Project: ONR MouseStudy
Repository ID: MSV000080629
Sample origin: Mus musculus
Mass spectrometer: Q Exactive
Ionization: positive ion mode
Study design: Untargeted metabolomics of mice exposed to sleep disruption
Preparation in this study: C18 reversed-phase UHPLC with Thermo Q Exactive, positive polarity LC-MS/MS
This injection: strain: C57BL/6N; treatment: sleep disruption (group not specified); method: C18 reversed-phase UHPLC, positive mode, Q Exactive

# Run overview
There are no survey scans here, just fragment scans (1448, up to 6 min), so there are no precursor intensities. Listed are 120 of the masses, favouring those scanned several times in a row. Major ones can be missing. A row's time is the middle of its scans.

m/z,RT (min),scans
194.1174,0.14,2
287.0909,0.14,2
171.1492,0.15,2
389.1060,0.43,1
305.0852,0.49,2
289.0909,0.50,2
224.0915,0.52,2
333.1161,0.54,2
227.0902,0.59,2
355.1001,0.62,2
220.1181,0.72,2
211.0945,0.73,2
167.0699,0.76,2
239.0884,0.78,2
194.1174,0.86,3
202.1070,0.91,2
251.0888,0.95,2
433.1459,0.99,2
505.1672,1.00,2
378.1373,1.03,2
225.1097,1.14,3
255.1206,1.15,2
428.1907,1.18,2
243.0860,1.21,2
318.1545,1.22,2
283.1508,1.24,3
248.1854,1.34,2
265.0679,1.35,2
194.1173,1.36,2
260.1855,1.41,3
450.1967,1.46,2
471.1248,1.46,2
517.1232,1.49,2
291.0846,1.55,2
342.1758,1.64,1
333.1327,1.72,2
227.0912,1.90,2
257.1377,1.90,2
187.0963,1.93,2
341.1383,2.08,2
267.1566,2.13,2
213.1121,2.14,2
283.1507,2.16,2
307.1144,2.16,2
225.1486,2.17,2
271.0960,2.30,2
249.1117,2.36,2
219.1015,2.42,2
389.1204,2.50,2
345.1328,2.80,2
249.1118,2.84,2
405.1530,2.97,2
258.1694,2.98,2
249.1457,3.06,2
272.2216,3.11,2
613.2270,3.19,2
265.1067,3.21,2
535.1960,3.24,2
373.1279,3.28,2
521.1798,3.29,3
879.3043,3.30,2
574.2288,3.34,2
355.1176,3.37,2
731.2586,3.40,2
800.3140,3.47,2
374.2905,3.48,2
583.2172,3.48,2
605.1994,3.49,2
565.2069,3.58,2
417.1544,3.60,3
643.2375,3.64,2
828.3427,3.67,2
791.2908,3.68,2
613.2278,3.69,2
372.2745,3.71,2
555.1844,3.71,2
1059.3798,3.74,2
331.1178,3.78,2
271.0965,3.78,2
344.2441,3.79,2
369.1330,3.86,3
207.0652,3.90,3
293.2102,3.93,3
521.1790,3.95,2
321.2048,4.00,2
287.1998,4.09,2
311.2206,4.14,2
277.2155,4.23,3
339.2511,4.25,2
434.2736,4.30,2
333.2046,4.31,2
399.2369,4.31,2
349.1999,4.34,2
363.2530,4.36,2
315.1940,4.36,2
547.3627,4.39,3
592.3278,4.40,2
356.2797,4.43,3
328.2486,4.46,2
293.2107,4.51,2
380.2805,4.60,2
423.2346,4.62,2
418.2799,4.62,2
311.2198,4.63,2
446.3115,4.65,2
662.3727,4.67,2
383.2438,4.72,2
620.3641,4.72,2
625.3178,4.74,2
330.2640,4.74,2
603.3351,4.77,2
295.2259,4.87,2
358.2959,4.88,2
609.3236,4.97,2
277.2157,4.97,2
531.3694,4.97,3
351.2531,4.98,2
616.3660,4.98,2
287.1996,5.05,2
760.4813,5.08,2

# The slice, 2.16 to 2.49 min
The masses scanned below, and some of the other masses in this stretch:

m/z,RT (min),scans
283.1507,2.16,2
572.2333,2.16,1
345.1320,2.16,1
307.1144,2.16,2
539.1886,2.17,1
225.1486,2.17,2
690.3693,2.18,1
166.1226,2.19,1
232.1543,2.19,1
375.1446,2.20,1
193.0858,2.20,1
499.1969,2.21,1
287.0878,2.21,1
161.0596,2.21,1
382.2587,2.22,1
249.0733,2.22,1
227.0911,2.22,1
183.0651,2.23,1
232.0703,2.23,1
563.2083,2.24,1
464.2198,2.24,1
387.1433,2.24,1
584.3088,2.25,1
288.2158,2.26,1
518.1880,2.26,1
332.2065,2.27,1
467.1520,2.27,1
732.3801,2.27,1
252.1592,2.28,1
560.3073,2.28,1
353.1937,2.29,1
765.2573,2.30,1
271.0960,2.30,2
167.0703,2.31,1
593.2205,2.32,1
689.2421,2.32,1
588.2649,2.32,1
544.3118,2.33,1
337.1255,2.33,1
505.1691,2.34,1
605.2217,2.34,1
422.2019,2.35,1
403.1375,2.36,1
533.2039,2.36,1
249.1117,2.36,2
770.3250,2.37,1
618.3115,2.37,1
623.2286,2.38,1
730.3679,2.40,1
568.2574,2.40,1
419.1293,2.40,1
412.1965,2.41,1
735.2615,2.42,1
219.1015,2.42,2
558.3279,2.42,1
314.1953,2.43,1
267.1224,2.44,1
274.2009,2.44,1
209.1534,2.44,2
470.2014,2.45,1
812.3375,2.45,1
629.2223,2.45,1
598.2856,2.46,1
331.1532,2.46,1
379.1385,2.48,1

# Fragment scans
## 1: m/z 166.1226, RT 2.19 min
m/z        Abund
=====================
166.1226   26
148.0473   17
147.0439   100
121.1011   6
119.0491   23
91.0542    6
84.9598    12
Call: Ion formula probably C10H16NO+. Much of the strong signal is not assigned to this ion.

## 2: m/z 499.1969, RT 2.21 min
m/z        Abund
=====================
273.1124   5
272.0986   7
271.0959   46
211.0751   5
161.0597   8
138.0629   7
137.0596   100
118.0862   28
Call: Ion formula probably C27H31O9+. Another ion of the same compound would help confirm this. Confidence 0.68.
Peak assignments:
  m/z 273.1124 C16H17O4+
  m/z 271.0959 C16H15O4+
  m/z 211.0751 C14H11O2+
  m/z 161.0597 C10H9O2+

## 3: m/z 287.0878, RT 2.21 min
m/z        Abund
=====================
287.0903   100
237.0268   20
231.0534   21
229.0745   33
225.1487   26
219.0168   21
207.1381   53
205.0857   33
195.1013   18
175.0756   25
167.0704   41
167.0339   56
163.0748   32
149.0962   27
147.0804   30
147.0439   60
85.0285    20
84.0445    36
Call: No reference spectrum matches. No confident formula. Small ions: 85.0285 C4H5O2+, 84.0445 C4H6NO+. Often a marker: 84.0445 (glutamate or glutamine fragment); isomers are possible.

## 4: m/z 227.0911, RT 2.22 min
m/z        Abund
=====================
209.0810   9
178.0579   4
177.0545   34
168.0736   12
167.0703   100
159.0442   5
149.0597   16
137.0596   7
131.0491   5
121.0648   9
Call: Likely formula C11H14O5 ([M+H]+, ion C11H15O5+). Confidence 0.98.
Peak assignments:
  m/z 209.0810 C11H13O4+
  m/z 177.0545 C10H9O3+
  m/z 167.0703 C9H11O3+
  m/z 159.0442 C10H7O2+
  m/z 149.0597 C9H9O2+
  m/z 131.0491 C9H7O+
  m/z 121.0648 C8H9O+

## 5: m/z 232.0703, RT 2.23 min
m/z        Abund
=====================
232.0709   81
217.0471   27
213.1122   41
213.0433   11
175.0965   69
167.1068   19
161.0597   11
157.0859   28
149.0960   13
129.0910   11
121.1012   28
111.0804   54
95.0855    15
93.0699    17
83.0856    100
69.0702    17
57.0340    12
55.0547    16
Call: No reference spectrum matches. No confident formula. Small ions: 93.0699 C7H9+, 69.0702 C5H9+, 57.0340 C3H5O+, 55.0547 C4H7+.

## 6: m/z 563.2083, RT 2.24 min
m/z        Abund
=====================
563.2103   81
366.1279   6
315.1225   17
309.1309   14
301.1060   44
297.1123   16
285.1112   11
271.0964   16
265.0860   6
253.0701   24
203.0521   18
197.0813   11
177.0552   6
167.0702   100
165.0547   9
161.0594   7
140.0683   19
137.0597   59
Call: Ion formula probably C26H36NaO12+. Confidence 0.59.
Peak assignments:
  m/z 563.2103 C26H36NaO12+ precursor
  m/z 315.1225 C18H19O5+
  m/z 309.1309 C14H22NaO6+
  m/z 297.1123 C18H17O4+
  m/z 271.0964 C16H15O4+
  m/z 265.0860 C17H13O3+
  m/z 253.0701 C12H13O6+
  m/z 203.0521 C6H12NaO6+
  m/z 197.0813 C10H13O4+
  m/z 177.0552 C10H9O3+
  m/z 167.0702 C9H11O3+
  m/z 165.0547 C9H9O3+
  m/z 161.0594 C10H9O2+

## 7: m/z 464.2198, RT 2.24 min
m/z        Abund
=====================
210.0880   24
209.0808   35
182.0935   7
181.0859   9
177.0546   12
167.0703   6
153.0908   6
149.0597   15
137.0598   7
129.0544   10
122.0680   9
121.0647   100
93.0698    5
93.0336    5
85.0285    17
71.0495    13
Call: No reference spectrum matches. No confident formula. Small ions: 85.0285 C4H5O2+, 71.0495 C4H7O+.

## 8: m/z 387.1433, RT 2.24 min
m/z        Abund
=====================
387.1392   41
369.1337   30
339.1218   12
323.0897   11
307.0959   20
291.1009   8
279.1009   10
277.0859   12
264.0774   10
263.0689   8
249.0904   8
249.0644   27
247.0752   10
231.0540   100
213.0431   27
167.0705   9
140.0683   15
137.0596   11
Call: Ion formula probably C21H23O7+. Much of the strong signal is not assigned to this ion.

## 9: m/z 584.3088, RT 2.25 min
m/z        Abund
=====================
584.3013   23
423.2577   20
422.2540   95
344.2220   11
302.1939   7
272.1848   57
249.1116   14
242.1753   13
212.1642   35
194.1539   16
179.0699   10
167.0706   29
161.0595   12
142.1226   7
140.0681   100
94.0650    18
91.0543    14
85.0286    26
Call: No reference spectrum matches. No confident formula. Precursor loses C6H10O5 to 422.2540. Small ions: 94.0650 C6H8N+, 91.0543 C7H7+, 85.0286 C4H5O2+.

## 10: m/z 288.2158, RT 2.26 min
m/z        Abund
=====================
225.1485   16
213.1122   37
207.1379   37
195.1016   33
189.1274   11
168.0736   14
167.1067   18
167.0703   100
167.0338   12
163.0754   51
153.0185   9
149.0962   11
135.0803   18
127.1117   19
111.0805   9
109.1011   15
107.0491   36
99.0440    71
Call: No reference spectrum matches. No confident formula. Small ions: 109.1011 C8H13+.

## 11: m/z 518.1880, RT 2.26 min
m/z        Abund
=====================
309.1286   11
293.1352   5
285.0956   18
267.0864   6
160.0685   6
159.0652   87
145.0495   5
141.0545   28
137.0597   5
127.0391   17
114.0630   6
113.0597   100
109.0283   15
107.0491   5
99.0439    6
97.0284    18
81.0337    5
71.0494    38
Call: Ion formula probably C22H32NO13+. This scan alone may not settle the call. Confidence 0.66.
Peak assignments:
  m/z 285.0956 C13H17O7+
  m/z 267.0864 C13H15O6+
  m/z 159.0652 C7H11O4+
  m/z 145.0495 C6H9O4+
  m/z 141.0545 C7H9O3+
  m/z 127.0391 C6H7O3+
  m/z 113.0597 C6H9O2+
  m/z 109.0283 C6H5O2+
  m/z 107.0491 C7H7O+
  m/z 99.0439 C5H7O2+
  m/z 97.0284 C5H5O2+
  m/z 81.0337 C5H5O+
  m/z 71.0494 C4H7O+

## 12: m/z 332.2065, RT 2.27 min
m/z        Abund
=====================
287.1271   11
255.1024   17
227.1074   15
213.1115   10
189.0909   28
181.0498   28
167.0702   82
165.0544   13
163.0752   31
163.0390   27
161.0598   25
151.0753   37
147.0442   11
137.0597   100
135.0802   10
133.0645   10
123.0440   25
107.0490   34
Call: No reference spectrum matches. Formula candidates: C16H30NO6+, score 0.44.

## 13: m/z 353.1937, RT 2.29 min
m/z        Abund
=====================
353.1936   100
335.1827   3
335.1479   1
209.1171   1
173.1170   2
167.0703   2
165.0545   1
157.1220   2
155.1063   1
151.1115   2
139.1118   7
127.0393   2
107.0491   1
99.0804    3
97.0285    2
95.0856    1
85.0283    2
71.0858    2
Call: Ion formula probably C17H30NaO6+. The call may need more than this one scan. Confidence 0.62.
Peak assignments:
  m/z 353.1936 C17H30NaO6+ precursor
  m/z 335.1827 C17H28NaO5+
  m/z 209.1171 C12H17O3+
  m/z 173.1170 C9H17O3+
  m/z 167.0703 C9H11O3+
  m/z 165.0545 C9H9O3+
  m/z 157.1220 C9H17O2+
  m/z 155.1063 C9H15O2+
  m/z 151.1115 C10H15O+
  m/z 139.1118 C9H15O+
  m/z 127.0393 C6H7O3+
  m/z 107.0491 C7H7O+
  m/z 99.0804 C6H11O+
  m/z 97.0285 C5H5O2+
  m/z 95.0856 C7H11+
  m/z 85.0283 C4H5O2+
  m/z 71.0858 C5H11+

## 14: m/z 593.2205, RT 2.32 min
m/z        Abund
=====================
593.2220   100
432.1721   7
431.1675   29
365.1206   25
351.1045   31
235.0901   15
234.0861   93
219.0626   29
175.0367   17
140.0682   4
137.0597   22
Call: [M+Na]+ of C27H38O13; a weak lead is COc1cc(C(O)C(CO)Oc2c(OC)cc(CCCO)cc2OC)ccc1OC1OC(CO)C(O)C(O)C1O or something close to it. Confidence 0.51.
Peak assignments:
  m/z 593.2220 C27H38NaO13+ precursor
  m/z 431.1675 C21H28NaO8+
  m/z 365.1206 C16H22NaO8+
  m/z 351.1045 C15H20NaO8+
  m/z 234.0861 C11H15NaO4+•
  m/z 219.0626 C10H12NaO4+
  m/z 175.0367 C8H8NaO3+
Ranked candidates for C27H38O13 [M+Na]+:
  COc1cc(C(O)C(CO)Oc2c(OC)cc(CCCO)cc2OC)ccc1OC1OC(CO)C(O)C(O)C1O: 0.22
  something else: 0.78

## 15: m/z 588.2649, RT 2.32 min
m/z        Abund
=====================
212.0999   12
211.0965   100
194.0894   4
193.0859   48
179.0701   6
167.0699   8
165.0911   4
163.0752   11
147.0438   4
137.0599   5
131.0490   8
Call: Elutes with scan 14, and together they fit one molecule, C27H38O13, as [M+Na]+ there and [M+NH4]+ here. [M+NH4]+ of C27H38O13; a weak lead is COc1cc(C(O)C(CO)Oc2c(OC)cc(CCCO)cc2OC)ccc1OC1OC(CO)C(O)C(O)C1O or something close to it. Confidence 0.52.
Peak assignments:
  m/z 211.0965 C11H15O4+
  m/z 193.0859 C11H13O3+
  m/z 179.0701 C10H11O3+
  m/z 167.0699 C9H11O3+
  m/z 165.0911 C10H13O2+
  m/z 163.0752 C10H11O2+
  m/z 147.0438 C9H7O2+
  m/z 131.0490 C9H7O+

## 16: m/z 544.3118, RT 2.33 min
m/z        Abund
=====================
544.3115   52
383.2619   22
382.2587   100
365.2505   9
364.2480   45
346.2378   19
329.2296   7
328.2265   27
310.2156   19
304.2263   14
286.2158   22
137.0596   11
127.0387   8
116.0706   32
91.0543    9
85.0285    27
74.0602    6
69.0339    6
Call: Likely formula C27H45NO10 ([M+H]+, ion C27H46NO10+). Confidence 0.74.
Peak assignments:
  m/z 544.3115 C27H46NO10+ precursor
  m/z 382.2587 C21H36NO5+
  m/z 364.2480 C21H34NO4+
  m/z 346.2378 C21H32NO3+
  m/z 310.2156 C18H30O4+•
  m/z 304.2263 C19H30NO2+
  m/z 286.2158 C19H28NO+
  m/z 127.0387 C6H7O3+
  m/z 116.0706 C5H10NO2+
  m/z 91.0543 C7H7+
  m/z 85.0285 C4H5O2+
  m/z 74.0602 C3H8NO+
  m/z 69.0339 C4H5O+

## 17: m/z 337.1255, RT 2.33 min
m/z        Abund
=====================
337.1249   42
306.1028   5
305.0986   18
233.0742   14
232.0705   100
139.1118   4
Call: Likely formula C15H22O7 ([M+Na]+, ion C15H22NaO7+). Confidence 0.86.
Peak assignments:
  m/z 337.1249 C15H22NaO7+ precursor
  m/z 305.0986 C14H18NaO6+
  m/z 232.0705 C11H13NaO4+•
  m/z 139.1118 C9H15O+
Ranked candidates for C15H22O7 [M+Na]+:
  COc1cc(C=CCO)cc(OC)c1OC(CO)C(O)CO (in silico): 0.18
  something else: 0.82

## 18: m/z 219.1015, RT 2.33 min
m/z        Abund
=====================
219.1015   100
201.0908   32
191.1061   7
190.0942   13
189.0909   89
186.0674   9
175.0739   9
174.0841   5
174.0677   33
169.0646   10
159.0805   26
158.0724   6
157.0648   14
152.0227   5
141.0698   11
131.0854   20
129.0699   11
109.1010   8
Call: Composition C13H15O3+; not identified further. Confidence 1.00.
Peak assignments:
  m/z 219.1015 C13H15O3+ precursor
  m/z 201.0908 C13H13O2+
  m/z 191.1061 C12H15O2+
  m/z 189.0909 C12H13O2+
  m/z 174.0677 C11H10O2+•
  m/z 169.0646 C12H9O+
  m/z 159.0805 C11H11O+
  m/z 157.0648 C11H9O+
  m/z 141.0698 C11H9+
  m/z 131.0854 C10H11+
  m/z 129.0699 C10H9+

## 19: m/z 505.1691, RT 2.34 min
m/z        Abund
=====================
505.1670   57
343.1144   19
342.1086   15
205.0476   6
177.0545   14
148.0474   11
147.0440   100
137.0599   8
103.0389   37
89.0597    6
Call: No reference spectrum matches. No confident formula. Small ions: 103.0389 C4H7O3+, 89.0597 C4H9O2+.

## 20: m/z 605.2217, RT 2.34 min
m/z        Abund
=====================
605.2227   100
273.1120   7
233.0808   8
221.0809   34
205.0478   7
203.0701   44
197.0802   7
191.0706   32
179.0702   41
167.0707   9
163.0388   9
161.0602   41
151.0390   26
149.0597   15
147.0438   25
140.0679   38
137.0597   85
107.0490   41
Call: Ion formula probably C30H37O13+. Confidence 0.81.
Peak assignments:
  m/z 605.2227 C30H37O13+ precursor
  m/z 273.1120 C16H17O4+
  m/z 233.0808 C13H13O4+
  m/z 221.0809 C12H13O4+
  m/z 203.0701 C12H11O3+
  m/z 197.0802 C10H13O4+
  m/z 191.0706 C11H11O3+
  m/z 179.0702 C10H11O3+
  m/z 167.0707 C9H11O3+
  m/z 163.0388 C9H7O3+
  m/z 161.0602 C10H9O2+
  m/z 151.0390 C8H7O3+
  m/z 149.0597 C9H9O2+
  m/z 147.0438 C9H7O2+
  m/z 107.0490 C7H7O+

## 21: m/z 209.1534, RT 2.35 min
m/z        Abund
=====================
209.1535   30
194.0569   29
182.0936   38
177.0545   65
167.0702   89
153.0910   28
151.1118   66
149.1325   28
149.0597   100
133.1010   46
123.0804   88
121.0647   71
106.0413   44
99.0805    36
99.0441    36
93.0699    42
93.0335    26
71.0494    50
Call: Likely formula C13H20O2 ([M+H]+, ion C13H21O2+). Confidence 0.79.
Peak assignments:
  m/z 209.1535 C13H21O2+ precursor
  m/z 153.0910 C9H13O2+
  m/z 151.1118 C10H15O+
  m/z 149.1325 C11H17+
  m/z 133.1010 C10H13+
  m/z 123.0804 C8H11O+
  m/z 121.0647 C8H9O+
  m/z 106.0413 C7H6O+•
  m/z 99.0805 C6H11O+
  m/z 99.0441 C5H7O2+
  m/z 93.0699 C7H9+
  m/z 93.0335 C6H5O+
  m/z 71.0494 C4H7O+

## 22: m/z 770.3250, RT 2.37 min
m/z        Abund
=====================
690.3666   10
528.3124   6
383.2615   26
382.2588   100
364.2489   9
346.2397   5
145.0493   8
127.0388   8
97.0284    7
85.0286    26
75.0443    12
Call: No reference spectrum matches. No confident formula. Precursor loses SO3 to 690.3666. Small ions: 85.0286 C4H5O2+, 75.0443 C3H7O2+.

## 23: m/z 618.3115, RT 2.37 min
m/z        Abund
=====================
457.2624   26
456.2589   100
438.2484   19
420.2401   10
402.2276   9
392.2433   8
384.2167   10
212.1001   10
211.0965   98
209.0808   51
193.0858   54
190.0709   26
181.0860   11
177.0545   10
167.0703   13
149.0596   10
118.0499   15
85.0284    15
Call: Ion formula probably C29H48NO13+. Confidence 0.78.
Peak assignments:
  m/z 456.2589 C23H38NO8+
  m/z 438.2484 C23H36NO7+
  m/z 420.2401 C23H34NO6+
  m/z 392.2433 C22H34NO5+
  m/z 211.0965 C11H15O4+
  m/z 209.0808 C11H13O4+
  m/z 193.0858 C11H13O3+
  m/z 190.0709 C7H12NO5+
  m/z 181.0860 C10H13O3+
  m/z 177.0545 C10H9O3+
  m/z 167.0703 C9H11O3+
  m/z 149.0596 C9H9O2+
  m/z 118.0499 C4H8NO3+
  m/z 85.0284 C4H5O2+

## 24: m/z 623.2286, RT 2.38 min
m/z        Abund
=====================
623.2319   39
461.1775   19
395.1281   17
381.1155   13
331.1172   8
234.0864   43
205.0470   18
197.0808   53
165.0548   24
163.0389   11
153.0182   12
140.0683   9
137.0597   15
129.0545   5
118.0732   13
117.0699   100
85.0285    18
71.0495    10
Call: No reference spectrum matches. Formula candidates: C23H40N2NaO16+, score 0.10. Precursor loses C6H10O5 to 461.1775. Small ions: 117.0699 C9H9+, 85.0285 C4H5O2+, 71.0495 C4H7O+.

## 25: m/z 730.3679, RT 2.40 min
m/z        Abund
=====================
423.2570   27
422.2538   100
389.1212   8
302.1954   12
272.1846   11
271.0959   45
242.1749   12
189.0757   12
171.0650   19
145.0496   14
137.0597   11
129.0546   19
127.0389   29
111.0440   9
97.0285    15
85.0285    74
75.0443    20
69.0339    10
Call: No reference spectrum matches. No confident formula. Small ions: 85.0285 C4H5O2+, 75.0443 C3H7O2+, 69.0339 C4H5O+.

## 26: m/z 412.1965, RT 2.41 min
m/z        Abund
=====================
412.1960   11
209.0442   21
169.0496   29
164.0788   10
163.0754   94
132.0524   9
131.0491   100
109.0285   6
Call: Ion formula probably C20H30NO8+. Confidence 0.58.
Peak assignments:
  m/z 412.1960 C20H30NO8+ precursor
  m/z 209.0442 C10H9O5+
  m/z 169.0496 C8H9O4+
  m/z 163.0754 C10H11O2+
  m/z 131.0491 C9H7O+
  m/z 109.0285 C6H5O2+

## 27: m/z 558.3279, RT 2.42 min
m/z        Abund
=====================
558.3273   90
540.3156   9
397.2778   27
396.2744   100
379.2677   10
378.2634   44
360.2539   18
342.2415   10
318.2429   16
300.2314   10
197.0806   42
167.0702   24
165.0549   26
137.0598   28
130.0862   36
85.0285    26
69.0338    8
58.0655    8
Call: Likely formula C28H47NO10 ([M+H]+, ion C28H48NO10+). Confidence 0.76.
Peak assignments:
  m/z 558.3273 C28H48NO10+ precursor
  m/z 540.3156 C28H46NO9+
  m/z 396.2744 C22H38NO5+
  m/z 378.2634 C22H36NO4+
  m/z 360.2539 C22H34NO3+
  m/z 318.2429 C20H32NO2+
  m/z 300.2314 C20H30NO+
  m/z 197.0806 C10H13O4+
  m/z 167.0702 C9H11O3+
  m/z 165.0549 C9H9O3+
  m/z 130.0862 C6H12NO2+
  m/z 85.0285 C4H5O2+
  m/z 69.0338 C4H5O+
  m/z 58.0655 C3H8N+

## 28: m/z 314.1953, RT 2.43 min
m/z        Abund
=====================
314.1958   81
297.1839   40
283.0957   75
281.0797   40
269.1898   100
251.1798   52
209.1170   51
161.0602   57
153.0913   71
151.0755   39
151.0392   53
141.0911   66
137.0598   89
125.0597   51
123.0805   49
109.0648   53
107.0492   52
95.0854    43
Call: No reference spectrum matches. No confident formula. Small ions: 95.0854 C7H11+.

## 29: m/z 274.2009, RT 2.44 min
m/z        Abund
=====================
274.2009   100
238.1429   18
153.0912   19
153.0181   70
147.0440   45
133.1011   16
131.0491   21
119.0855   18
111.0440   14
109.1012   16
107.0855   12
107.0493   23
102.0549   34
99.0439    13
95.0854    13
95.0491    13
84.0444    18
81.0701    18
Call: Ion formula probably C14H28NO4+. This scan alone may not settle the call. Confidence 0.69.
Peak assignments:
  m/z 274.2009 C14H28NO4+ precursor
  m/z 133.1011 C10H13+
  m/z 131.0491 C9H7O+
  m/z 119.0855 C9H11+
  m/z 111.0440 C6H7O2+
  m/z 109.1012 C8H13+
  m/z 107.0855 C8H11+
  m/z 107.0493 C7H7O+
  m/z 102.0549 C4H8NO2+
  m/z 99.0439 C5H7O2+
  m/z 95.0854 C7H11+
  m/z 95.0491 C6H7O+
  m/z 84.0444 C4H6NO+
  m/z 81.0701 C6H9+

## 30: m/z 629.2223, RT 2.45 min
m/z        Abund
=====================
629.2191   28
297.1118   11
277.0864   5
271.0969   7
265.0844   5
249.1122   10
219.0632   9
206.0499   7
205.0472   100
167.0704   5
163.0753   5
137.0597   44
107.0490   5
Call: Likely formula C30H38O13 ([M+Na]+, ion C30H38NaO13+). Confidence 0.85.
Peak assignments:
  m/z 629.2191 C30H38NaO13+ precursor
  m/z 297.1118 C18H17O4+
  m/z 277.0864 C18H13O3+
  m/z 271.0969 C16H15O4+
  m/z 249.1122 C14H17O4+
  m/z 219.0632 C10H12NaO4+
  m/z 205.0472 C9H10NaO4+
  m/z 167.0704 C9H11O3+
  m/z 163.0753 C10H11O2+
  m/z 107.0490 C7H7O+

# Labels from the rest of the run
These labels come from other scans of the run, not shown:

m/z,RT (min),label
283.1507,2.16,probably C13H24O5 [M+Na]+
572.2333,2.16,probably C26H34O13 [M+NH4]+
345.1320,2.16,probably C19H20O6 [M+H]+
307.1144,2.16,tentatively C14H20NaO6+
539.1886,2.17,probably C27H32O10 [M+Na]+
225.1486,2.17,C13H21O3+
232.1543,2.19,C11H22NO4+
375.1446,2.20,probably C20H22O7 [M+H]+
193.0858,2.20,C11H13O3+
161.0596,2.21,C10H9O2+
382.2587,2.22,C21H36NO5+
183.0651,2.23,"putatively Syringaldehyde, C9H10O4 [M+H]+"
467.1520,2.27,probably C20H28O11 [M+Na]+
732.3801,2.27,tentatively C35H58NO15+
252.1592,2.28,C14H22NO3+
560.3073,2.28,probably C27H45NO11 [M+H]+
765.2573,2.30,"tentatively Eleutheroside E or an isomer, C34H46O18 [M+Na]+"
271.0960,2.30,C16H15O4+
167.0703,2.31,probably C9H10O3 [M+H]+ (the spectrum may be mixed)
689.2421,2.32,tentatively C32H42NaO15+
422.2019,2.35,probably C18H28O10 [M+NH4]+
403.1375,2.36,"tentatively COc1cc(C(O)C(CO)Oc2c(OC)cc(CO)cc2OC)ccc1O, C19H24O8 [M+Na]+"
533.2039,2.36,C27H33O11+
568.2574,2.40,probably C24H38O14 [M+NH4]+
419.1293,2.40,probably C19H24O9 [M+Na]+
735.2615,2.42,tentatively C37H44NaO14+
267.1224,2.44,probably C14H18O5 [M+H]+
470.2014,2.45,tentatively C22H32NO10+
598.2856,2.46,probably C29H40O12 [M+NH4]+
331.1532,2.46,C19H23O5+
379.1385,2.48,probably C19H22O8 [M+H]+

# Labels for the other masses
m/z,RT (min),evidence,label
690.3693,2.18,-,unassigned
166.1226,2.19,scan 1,tentatively C10H16NO+ (the spectrum may be mixed)
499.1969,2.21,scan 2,tentatively C27H31O9+
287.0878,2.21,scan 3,unassigned
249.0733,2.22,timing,probably [M+Na]+ of the molecule that gives 227.0911 (C11H14O5)
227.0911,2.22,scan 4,probably C11H14O5 [M+H]+
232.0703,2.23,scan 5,unassigned
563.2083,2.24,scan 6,tentatively C26H36NaO12+
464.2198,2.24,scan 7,unassigned
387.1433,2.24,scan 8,tentatively C21H23O7+ (the spectrum may be mixed)
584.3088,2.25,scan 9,unassigned
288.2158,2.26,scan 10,unassigned
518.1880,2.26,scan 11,tentatively C22H32NO13+
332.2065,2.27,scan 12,unassigned
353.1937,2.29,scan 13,tentatively C17H30NaO6+
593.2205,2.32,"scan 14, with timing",probably [M+Na]+ of the molecule that gives 588.2649 (C27H38O13)
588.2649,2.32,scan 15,"tentatively COc1cc(C(O)C(CO)Oc2c(OC)cc(CCCO)cc2OC)ccc1OC1OC(CO)C(O)C(O)C1O or an isomer, C27H38O13 [M+NH4]+"
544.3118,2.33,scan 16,probably C27H45NO10 [M+H]+
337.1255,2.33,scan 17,probably C15H22O7 [M+Na]+
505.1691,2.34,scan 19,unassigned
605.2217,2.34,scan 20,tentatively C30H37O13+
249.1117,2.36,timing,probably [M+H-H2O]+ of the molecule that gives 267.1224 (C14H18O5)
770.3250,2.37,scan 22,unassigned
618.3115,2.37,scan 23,tentatively C29H48NO13+
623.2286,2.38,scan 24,unassigned
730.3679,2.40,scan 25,unassigned
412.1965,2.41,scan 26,tentatively C20H30NO8+
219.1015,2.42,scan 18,C13H15O3+
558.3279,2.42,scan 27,probably C28H47NO10 [M+H]+
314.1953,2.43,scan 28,unassigned
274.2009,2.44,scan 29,tentatively C14H28NO4+
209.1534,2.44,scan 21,probably C13H20O2 [M+H]+
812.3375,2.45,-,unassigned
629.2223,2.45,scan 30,probably C30H38O13 [M+Na]+

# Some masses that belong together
- At 2.22 min, 2 masses probably come from one molecule, C11H14O5: 227.0911 [M+H]+ and 249.0733 [M+Na]+.
- At 2.32 min, 2 masses probably come from one molecule, tentatively COc1cc(C(O)C(CO)Oc2c(OC)cc(CCCO)cc2OC)ccc1OC1OC(CO)C(O)C(O)C1O or an isomer (C27H38O13): 588.2649 [M+NH4]+ and 593.2205 [M+Na]+.
- At 2.44 min, 2 masses probably come from one molecule, C14H18O5: 267.1224 [M+H]+ and 249.1117 [M+H-H2O]+.